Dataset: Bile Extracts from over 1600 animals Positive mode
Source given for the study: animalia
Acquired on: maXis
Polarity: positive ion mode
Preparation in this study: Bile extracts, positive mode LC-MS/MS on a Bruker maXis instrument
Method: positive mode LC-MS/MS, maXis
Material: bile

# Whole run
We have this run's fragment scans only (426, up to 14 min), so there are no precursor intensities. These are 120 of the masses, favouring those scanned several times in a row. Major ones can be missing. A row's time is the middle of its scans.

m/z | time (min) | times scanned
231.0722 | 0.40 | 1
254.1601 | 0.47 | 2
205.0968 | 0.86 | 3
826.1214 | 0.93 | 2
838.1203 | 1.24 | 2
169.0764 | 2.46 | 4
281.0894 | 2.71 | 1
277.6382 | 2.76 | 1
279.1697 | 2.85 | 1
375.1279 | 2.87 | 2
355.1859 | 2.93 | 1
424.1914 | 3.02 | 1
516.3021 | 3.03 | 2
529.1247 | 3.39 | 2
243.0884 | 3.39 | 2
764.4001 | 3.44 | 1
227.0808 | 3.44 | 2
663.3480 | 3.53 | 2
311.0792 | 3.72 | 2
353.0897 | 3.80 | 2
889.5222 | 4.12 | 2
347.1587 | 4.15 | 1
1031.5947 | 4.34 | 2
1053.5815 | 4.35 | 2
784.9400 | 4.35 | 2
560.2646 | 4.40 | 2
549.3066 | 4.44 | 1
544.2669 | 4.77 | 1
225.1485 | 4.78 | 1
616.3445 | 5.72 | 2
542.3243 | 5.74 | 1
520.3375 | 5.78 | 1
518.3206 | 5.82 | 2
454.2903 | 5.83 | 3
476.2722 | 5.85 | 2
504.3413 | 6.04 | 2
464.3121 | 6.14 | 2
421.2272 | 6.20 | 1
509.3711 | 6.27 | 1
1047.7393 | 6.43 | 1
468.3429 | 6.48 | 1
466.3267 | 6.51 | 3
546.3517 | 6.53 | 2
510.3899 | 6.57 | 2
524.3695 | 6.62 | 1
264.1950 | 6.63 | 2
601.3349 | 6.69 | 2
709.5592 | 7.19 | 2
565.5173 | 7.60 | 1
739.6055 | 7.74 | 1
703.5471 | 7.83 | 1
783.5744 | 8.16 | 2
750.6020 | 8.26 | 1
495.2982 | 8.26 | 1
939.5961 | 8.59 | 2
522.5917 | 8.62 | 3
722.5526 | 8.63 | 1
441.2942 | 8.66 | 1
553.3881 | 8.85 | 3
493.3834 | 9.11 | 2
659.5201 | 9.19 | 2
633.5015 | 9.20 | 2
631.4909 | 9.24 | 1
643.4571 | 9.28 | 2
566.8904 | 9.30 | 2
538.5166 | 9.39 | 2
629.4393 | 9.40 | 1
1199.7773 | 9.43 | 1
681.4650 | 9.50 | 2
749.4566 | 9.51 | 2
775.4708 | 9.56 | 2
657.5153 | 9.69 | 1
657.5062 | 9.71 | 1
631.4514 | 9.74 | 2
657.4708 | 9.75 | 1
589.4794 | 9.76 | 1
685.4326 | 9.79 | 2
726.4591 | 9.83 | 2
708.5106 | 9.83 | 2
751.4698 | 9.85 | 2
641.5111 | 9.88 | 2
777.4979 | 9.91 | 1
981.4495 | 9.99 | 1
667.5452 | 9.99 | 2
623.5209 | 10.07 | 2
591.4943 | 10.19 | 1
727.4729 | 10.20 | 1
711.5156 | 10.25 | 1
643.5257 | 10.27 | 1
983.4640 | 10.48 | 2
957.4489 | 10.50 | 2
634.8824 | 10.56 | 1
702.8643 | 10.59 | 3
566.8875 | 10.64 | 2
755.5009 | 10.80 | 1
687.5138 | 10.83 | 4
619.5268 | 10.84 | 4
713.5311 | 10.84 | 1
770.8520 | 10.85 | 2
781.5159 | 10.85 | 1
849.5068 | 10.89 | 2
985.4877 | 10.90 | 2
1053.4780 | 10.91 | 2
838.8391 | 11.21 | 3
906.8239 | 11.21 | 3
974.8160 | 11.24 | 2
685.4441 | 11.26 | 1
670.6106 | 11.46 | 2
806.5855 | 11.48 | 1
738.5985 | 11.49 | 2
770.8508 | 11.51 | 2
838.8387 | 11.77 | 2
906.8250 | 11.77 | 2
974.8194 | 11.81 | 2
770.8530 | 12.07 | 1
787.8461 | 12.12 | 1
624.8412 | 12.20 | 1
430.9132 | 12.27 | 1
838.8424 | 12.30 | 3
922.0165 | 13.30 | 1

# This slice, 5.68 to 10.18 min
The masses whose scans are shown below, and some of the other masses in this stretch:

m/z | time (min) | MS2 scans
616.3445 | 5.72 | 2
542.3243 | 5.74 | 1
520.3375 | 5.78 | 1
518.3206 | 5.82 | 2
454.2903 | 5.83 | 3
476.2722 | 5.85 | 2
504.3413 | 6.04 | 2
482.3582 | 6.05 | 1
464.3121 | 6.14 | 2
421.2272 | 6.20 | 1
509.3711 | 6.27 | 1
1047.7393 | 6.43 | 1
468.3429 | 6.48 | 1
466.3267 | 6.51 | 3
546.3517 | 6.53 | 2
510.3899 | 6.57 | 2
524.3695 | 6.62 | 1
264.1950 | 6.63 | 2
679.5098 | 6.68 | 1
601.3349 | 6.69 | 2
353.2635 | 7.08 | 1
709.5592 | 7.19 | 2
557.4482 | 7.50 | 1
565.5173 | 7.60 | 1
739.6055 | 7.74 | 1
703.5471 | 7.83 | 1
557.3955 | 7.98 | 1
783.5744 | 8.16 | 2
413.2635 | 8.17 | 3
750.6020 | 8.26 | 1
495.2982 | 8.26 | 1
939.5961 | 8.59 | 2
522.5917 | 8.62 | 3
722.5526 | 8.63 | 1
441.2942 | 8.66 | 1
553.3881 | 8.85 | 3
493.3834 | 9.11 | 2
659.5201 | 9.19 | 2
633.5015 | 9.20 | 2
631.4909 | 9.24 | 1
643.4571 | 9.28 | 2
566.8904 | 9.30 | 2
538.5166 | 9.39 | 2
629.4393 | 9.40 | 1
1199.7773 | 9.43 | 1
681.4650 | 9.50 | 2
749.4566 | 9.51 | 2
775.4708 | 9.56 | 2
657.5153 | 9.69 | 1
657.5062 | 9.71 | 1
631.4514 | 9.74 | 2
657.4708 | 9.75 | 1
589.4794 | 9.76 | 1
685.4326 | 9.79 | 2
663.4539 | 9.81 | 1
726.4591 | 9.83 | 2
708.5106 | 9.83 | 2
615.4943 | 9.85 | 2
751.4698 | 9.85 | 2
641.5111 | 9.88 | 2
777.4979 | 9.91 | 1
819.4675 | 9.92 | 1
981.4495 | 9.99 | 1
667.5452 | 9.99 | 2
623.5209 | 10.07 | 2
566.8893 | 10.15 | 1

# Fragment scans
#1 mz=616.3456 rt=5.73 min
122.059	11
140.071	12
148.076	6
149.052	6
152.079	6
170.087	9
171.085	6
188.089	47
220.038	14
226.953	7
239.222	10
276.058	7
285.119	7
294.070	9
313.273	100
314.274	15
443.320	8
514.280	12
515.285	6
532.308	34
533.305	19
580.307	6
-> Likely formula C27H54NO12P ([M+H]+, ion C27H55NO12P+). A better scan would help confirm this.
Possible structures for C27H54NO12P [M+H]+ (probability): CCCCCCCCCCCCCCCC(=O)OCC(O)COP(=O)(O)OCCNCC1(O)OCC(O)C(O)C1O: 0.18 | CCCCCCCCCCCCCCCC(=O)OC(CO)COP(=O)(O)OCCNCC1(O)OCC(O)C(O)C1O: 0.08 | something else: 0.74
Assigned peaks: m/z 533.305 C23H50O11P+ (C4H5NO lost) | m/z 313.273 C19H37O3+ | m/z 285.119 C10H21O9+ | m/z 148.076 C9H10NO+ | m/z 140.071 C7H10NO2+ | m/z 122.059 C7H8NO+

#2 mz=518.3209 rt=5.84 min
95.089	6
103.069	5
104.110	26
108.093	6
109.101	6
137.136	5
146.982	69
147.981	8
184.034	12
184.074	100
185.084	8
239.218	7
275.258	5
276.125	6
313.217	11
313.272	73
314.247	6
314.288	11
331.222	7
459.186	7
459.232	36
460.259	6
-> Tentative composition C26H49NO7P+. Likely class: Glycerophospholipids.
Assigned peaks: m/z 314.288 C22H36N+ | m/z 313.272 C19H37O3+ | m/z 276.125 C15H18NO4+ | m/z 275.258 C16H35O3+ | m/z 109.101 C8H13+

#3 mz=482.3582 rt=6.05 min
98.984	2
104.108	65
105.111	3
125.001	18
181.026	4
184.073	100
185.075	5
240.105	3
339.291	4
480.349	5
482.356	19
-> Lipid LPC O-16:0 (C24H52NO6P, [M+H]+), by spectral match.
Assigned peaks: m/z 482.356 C24H53NO6P+ (precursor) | m/z 184.073 C5H15NO4P+ | m/z 125.001 C2H6O4P+ | m/z 104.108 C5H14NO+

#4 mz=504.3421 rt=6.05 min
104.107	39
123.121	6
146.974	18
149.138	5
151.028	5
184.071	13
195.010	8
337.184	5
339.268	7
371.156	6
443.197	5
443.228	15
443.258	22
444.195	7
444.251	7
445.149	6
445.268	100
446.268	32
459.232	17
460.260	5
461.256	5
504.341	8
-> Elutes with scan 3, and together they fit one molecule, C24H52NO6P, as [M+H]+ there and [M+Na]+ here. A weak lead: LPC O-16:0, C24H52NO6P, [M+Na]+.
Assigned peaks: m/z 504.341 C24H52NNaO6P+ (precursor) | m/z 446.268 C20H42NNaO6P+ (C4H10 lost) | m/z 445.268 C21H43NaO6P+ (C3H9N lost) | m/z 104.107 C5H14NO+

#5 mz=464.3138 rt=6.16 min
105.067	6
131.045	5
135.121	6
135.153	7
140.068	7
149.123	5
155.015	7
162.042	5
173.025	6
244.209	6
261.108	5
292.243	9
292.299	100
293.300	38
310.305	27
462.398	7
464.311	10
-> A weak lead: LPE O-18:2, C23H46NO6P, [M+H]+. A better scan would help confirm this.
Assigned peaks: m/z 464.311 C23H47NO6P+ (precursor) | m/z 292.299 C20H38N+ | m/z 244.209 C17H26N+

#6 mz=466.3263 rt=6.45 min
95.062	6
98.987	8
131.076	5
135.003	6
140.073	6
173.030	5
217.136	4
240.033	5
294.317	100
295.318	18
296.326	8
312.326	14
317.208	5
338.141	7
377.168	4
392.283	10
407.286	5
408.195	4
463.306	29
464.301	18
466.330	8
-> Probably LPE O-18:1, C23H48NO6P, as [M+H]+.
Assigned peaks: m/z 466.330 C23H49NO6P+ (precursor) | m/z 312.326 C20H42NO+ | m/z 294.317 C20H40N+

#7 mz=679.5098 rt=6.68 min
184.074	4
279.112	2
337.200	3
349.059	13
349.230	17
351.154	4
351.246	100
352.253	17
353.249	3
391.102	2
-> Composition C38H72NaO8+; not identified further. Another ion of the same compound would help confirm this. Some main peaks are unassigned, so the spectrum may be mixed.

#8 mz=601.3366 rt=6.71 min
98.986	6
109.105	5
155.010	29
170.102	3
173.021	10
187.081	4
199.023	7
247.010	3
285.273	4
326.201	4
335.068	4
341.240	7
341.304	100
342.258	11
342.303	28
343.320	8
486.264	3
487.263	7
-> Probably LPI 18:0, C27H53O12P, as [M+H]+.
Assigned peaks: m/z 487.263 C21H44O10P+ | m/z 343.320 C21H43O3+ | m/z 341.304 C21H41O3+ | m/z 199.023 C8H7O6+ | m/z 173.021 C3H10O6P+ | m/z 155.010 C3H8O5P+ | m/z 98.986 H4O4P+

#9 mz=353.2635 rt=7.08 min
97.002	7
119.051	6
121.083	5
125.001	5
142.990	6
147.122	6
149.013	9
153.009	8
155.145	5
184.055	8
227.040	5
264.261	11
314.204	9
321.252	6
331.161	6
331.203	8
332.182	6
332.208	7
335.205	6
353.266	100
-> Composition C19H38NaO4+; not identified further. Another ion of the same compound would help confirm this.

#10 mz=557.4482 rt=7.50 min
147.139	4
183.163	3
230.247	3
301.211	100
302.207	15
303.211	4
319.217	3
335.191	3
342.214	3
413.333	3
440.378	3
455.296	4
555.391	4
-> Tentative composition C34H62NaO4+. Another ion of the same compound would help confirm this.
Assigned peaks: m/z 301.211 C18H30NaO2+ | m/z 147.139 C8H19O2+

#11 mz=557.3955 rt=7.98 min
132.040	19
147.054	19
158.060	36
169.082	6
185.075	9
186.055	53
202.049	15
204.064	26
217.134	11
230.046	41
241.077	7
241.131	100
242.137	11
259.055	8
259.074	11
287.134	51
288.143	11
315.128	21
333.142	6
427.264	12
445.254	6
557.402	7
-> Formula candidates: C30H57N2O5S+ 0.09.

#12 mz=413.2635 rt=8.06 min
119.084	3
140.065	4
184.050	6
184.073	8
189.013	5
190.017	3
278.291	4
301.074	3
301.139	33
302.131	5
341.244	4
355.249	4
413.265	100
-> Likely formula C24H38O4 ([M+Na]+, ion C24H38NaO4+).
Possible structures for C24H38O4 [M+Na]+ (probability): Dioctyl Phthalate, CCCCCCCCOC(=O)c1ccccc1C(=O)OCCCCCCCC: 0.34 | Diisooctyl phthalate, CC(C)CCCCCOC(=O)c1ccccc1C(=O)OCCCCCC(C)C: 0.08 | something else: 0.58
Assigned peaks: m/z 413.265 C24H38NaO4+ (precursor) | m/z 301.139 C16H22NaO4+

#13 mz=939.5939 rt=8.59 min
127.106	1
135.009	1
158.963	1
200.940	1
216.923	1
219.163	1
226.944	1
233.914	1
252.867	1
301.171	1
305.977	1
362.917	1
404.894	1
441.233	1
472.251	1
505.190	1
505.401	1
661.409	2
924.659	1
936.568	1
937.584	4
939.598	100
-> Tentative composition C51H88O13P+. A better scan would help confirm this.

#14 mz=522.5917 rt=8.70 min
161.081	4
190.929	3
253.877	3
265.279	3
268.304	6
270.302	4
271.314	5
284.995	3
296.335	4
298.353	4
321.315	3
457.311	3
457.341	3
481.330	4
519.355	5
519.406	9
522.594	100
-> Tentative composition C36H76N+. A better scan would help confirm this.

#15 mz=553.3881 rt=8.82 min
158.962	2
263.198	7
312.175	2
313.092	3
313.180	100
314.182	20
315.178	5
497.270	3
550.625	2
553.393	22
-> Tentative composition C30H58NaO5S+.
Possible structures for C30H58O5S [M+Na]+ (probability): Didodecyl 3,3'-sulphinylbispropionate, CCCCCCCCCCCCOC(=O)CC[S+]([O-])CCC(=O)OCCCCCCCCCCCC: 0.37 | something else: 0.63

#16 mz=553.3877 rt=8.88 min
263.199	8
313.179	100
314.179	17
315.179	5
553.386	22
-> Likely formula C30H58O5S ([M+Na]+, ion C30H58NaO5S+).
Possible structures for C30H58O5S [M+Na]+ (probability): Didodecyl 3,3'-sulphinylbispropionate, CCCCCCCCCCCCOC(=O)CC[S+]([O-])CCC(=O)OCCCCCCCCCCCC: 0.37 | something else: 0.63
Assigned peaks: m/z 553.386 C30H58NaO5S+ (precursor) | m/z 313.179 C15H30NaO3S+

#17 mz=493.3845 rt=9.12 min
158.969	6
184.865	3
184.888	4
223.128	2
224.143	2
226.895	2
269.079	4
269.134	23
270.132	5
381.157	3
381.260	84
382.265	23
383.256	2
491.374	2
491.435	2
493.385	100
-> Likely formula C28H54O5 ([M+Na]+, ion C28H54NaO5+).
Possible structures for C28H54O5 [M+Na]+ (probability): 2-ethylhexyl 6-[6-(2-ethylhexoxy)-6-oxohexoxy]hexanoate, CCCCC(CC)COC(=O)CCCCCOCCCCCC(=O)OCC(CC)CCCC: 0.21 | CCCCC(CC)COC(=O)CC(OCC(CC)CCCC)C(=O)OCC(CC)CCCC (in silico): 0.03 | something else: 0.76
Assigned peaks: m/z 493.385 C28H54NaO5+ (precursor) | m/z 381.260 C20H38NaO5+

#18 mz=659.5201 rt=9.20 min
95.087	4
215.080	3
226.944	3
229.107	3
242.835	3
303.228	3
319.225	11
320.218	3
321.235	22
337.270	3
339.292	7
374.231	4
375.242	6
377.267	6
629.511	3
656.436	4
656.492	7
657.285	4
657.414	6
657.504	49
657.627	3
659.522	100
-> Composition C39H72NaO6+; not identified further. A better scan would help confirm this.

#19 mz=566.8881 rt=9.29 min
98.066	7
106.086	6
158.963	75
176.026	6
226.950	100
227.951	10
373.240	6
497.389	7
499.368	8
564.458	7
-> Likely salt cluster ion.

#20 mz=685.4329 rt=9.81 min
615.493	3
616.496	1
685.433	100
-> Composition C42H63NaO4P+; not identified further. Another ion of the same compound would help confirm this.

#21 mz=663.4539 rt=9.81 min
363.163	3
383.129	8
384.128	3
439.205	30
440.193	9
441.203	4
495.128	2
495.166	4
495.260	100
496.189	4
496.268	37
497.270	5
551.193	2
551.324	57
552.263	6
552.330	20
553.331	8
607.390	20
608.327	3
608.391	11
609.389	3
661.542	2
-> [M+H]+ of C42H63O4P, probably Tris(2,4-di-tert-butylphenyl)phosphate, CC(C)(C)c1ccc(OP(=O)(Oc2ccc(C(C)(C)C)cc2C(C)(C)C)Oc2ccc(C(C)(C)C)cc2C(C)(C)C)c(C(C)(C)C)c1.
Possible structures for C42H63O4P [M+H]+ (probability): Tris(2,4-di-tert-butylphenyl)phosphate, CC(C)(C)c1ccc(OP(=O)(Oc2ccc(C(C)(C)C)cc2C(C)(C)C)Oc2ccc(C(C)(C)C)cc2C(C)(C)C)c(C(C)(C)C)c1: 0.82 | something else: 0.18
Assigned peaks: m/z 607.390 C38H56O4P+ (C4H8 lost) | m/z 551.324 C34H48O4P+ | m/z 495.260 C30H40O4P+ | m/z 439.205 C26H32O4P+

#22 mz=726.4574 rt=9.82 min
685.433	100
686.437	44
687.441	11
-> Formula candidates: C42H64NO9+ 0.12.

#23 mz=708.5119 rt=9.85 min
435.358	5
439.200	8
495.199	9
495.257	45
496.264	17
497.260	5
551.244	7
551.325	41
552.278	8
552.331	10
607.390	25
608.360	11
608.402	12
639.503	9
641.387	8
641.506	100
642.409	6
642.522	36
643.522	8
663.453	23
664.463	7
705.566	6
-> Losses from the precursor: C2H7N to 663.453. Formula candidates: C37H75NO9P+ 0.12.

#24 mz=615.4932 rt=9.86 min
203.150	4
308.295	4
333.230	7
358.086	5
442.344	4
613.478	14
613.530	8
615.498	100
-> Tentative composition C39H67O5+. A better scan would help confirm this.

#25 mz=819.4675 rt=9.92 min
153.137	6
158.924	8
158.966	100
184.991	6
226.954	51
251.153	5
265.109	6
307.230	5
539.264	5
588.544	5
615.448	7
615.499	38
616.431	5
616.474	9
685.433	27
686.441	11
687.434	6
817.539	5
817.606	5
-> Tentative composition C36H78NaO14P2+. A better scan would help confirm this. Some main peaks are unassigned, so the spectrum may be mixed.

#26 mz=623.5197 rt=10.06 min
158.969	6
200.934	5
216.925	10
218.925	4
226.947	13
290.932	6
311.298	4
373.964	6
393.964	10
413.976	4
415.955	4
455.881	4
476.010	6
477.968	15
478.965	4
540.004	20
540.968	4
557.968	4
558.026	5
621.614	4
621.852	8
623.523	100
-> Likely inorganic or metal-containing ion. A better scan would help confirm this.

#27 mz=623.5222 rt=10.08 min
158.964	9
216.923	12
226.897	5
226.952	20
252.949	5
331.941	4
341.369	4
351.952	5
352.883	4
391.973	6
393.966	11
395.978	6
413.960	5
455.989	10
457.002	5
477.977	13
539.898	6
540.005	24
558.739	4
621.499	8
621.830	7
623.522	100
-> Likely inorganic or metal-containing ion. A better scan would help confirm this.

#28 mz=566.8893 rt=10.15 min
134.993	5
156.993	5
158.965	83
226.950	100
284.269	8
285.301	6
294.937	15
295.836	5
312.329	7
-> Likely salt cluster ion.

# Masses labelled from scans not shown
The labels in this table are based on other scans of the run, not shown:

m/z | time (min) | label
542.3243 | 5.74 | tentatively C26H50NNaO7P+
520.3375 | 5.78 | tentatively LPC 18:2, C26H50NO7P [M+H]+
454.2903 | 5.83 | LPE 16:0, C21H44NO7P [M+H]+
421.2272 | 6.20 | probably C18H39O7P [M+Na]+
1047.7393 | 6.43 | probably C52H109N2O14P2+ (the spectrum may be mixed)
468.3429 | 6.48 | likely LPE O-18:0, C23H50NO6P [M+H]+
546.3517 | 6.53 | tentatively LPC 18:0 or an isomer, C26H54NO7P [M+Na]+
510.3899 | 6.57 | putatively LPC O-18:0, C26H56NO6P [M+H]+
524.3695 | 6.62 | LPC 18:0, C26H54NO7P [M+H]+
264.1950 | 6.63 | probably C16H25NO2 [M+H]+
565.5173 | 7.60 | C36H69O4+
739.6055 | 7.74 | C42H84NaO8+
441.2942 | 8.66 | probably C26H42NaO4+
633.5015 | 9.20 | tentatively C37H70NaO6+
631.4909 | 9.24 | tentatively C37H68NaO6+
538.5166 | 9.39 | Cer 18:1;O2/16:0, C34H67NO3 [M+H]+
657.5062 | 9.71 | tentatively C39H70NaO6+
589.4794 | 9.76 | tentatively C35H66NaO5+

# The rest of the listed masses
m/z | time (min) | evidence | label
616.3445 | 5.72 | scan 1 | probably C27H54NO12P [M+H]+
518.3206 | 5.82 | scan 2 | tentatively C26H49NO7P+
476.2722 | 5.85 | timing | probably [M+Na]+ of the molecule that gives 454.2903 (LPE 16:0)
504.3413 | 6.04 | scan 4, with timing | probably [M+Na]+ of the molecule that gives 482.3582 (putatively LPC O-16:0)
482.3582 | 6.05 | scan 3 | putatively LPC O-16:0, C24H52NO6P [M+H]+
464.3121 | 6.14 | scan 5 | tentatively LPE O-18:2, C23H46NO6P [M+H]+
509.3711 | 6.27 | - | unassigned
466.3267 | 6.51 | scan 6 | likely LPE O-18:1, C23H48NO6P [M+H]+
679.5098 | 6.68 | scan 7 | probably C38H72NaO8+ (the spectrum may be mixed)
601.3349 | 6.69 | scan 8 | likely LPI 18:0, C27H53O12P [M+H]+
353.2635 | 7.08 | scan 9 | probably C19H38NaO4+
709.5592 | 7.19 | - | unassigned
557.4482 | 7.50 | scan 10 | tentatively C34H62NaO4+
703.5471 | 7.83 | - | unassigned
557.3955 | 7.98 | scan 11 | unassigned
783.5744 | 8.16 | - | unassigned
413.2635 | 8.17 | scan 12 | probably C24H38O4 [M+Na]+
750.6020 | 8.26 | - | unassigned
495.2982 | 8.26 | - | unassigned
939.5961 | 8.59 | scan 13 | tentatively C51H88O13P+
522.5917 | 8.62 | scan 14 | tentatively C36H76N+
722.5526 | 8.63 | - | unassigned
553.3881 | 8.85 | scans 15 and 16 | probably C30H58O5S [M+Na]+
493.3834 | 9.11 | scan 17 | probably C28H54O5 [M+Na]+
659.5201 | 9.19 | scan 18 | probably C39H72NaO6+
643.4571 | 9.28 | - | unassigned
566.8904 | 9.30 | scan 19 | probably a salt cluster ion
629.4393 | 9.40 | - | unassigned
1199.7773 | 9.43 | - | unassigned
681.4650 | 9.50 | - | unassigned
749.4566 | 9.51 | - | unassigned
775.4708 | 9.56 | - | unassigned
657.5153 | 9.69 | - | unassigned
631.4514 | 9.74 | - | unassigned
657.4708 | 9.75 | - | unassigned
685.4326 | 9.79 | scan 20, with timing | probably [M+Na]+ of the molecule that gives 663.4539 (likely Tris(2,4-di-tert-butylphenyl)phosphate), usually a lab contaminant
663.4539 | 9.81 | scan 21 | likely Tris(2,4-di-tert-butylphenyl)phosphate, C42H63O4P [M+H]+, usually a lab contaminant
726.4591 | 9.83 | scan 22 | unassigned
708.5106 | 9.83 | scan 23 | unassigned
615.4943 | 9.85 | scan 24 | tentatively C39H67O5+
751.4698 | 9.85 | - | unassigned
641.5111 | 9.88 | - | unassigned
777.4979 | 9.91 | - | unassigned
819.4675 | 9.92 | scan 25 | tentatively C36H78NaO14P2+ (the spectrum may be mixed)
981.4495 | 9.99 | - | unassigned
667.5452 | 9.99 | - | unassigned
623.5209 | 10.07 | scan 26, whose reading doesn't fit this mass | unassigned
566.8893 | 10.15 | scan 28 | probably a salt cluster ion

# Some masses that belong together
- At 5.83 min, 2 masses probably come from one molecule, LPE 16:0 (C21H44NO7P): 454.2903 [M+H]+ and 476.2722 [M+Na]+.
- At 6.05 min, 2 masses probably come from one molecule, putatively LPC O-16:0 (C24H52NO6P): 482.3582 [M+H]+ and 504.3413 [M+Na]+.
- At 9.81 min, 2 masses probably come from one molecule, likely Tris(2,4-di-tert-butylphenyl)phosphate (C42H63O4P), usually a lab contaminant: 663.4539 [M+H]+ and 685.4326 [M+Na]+.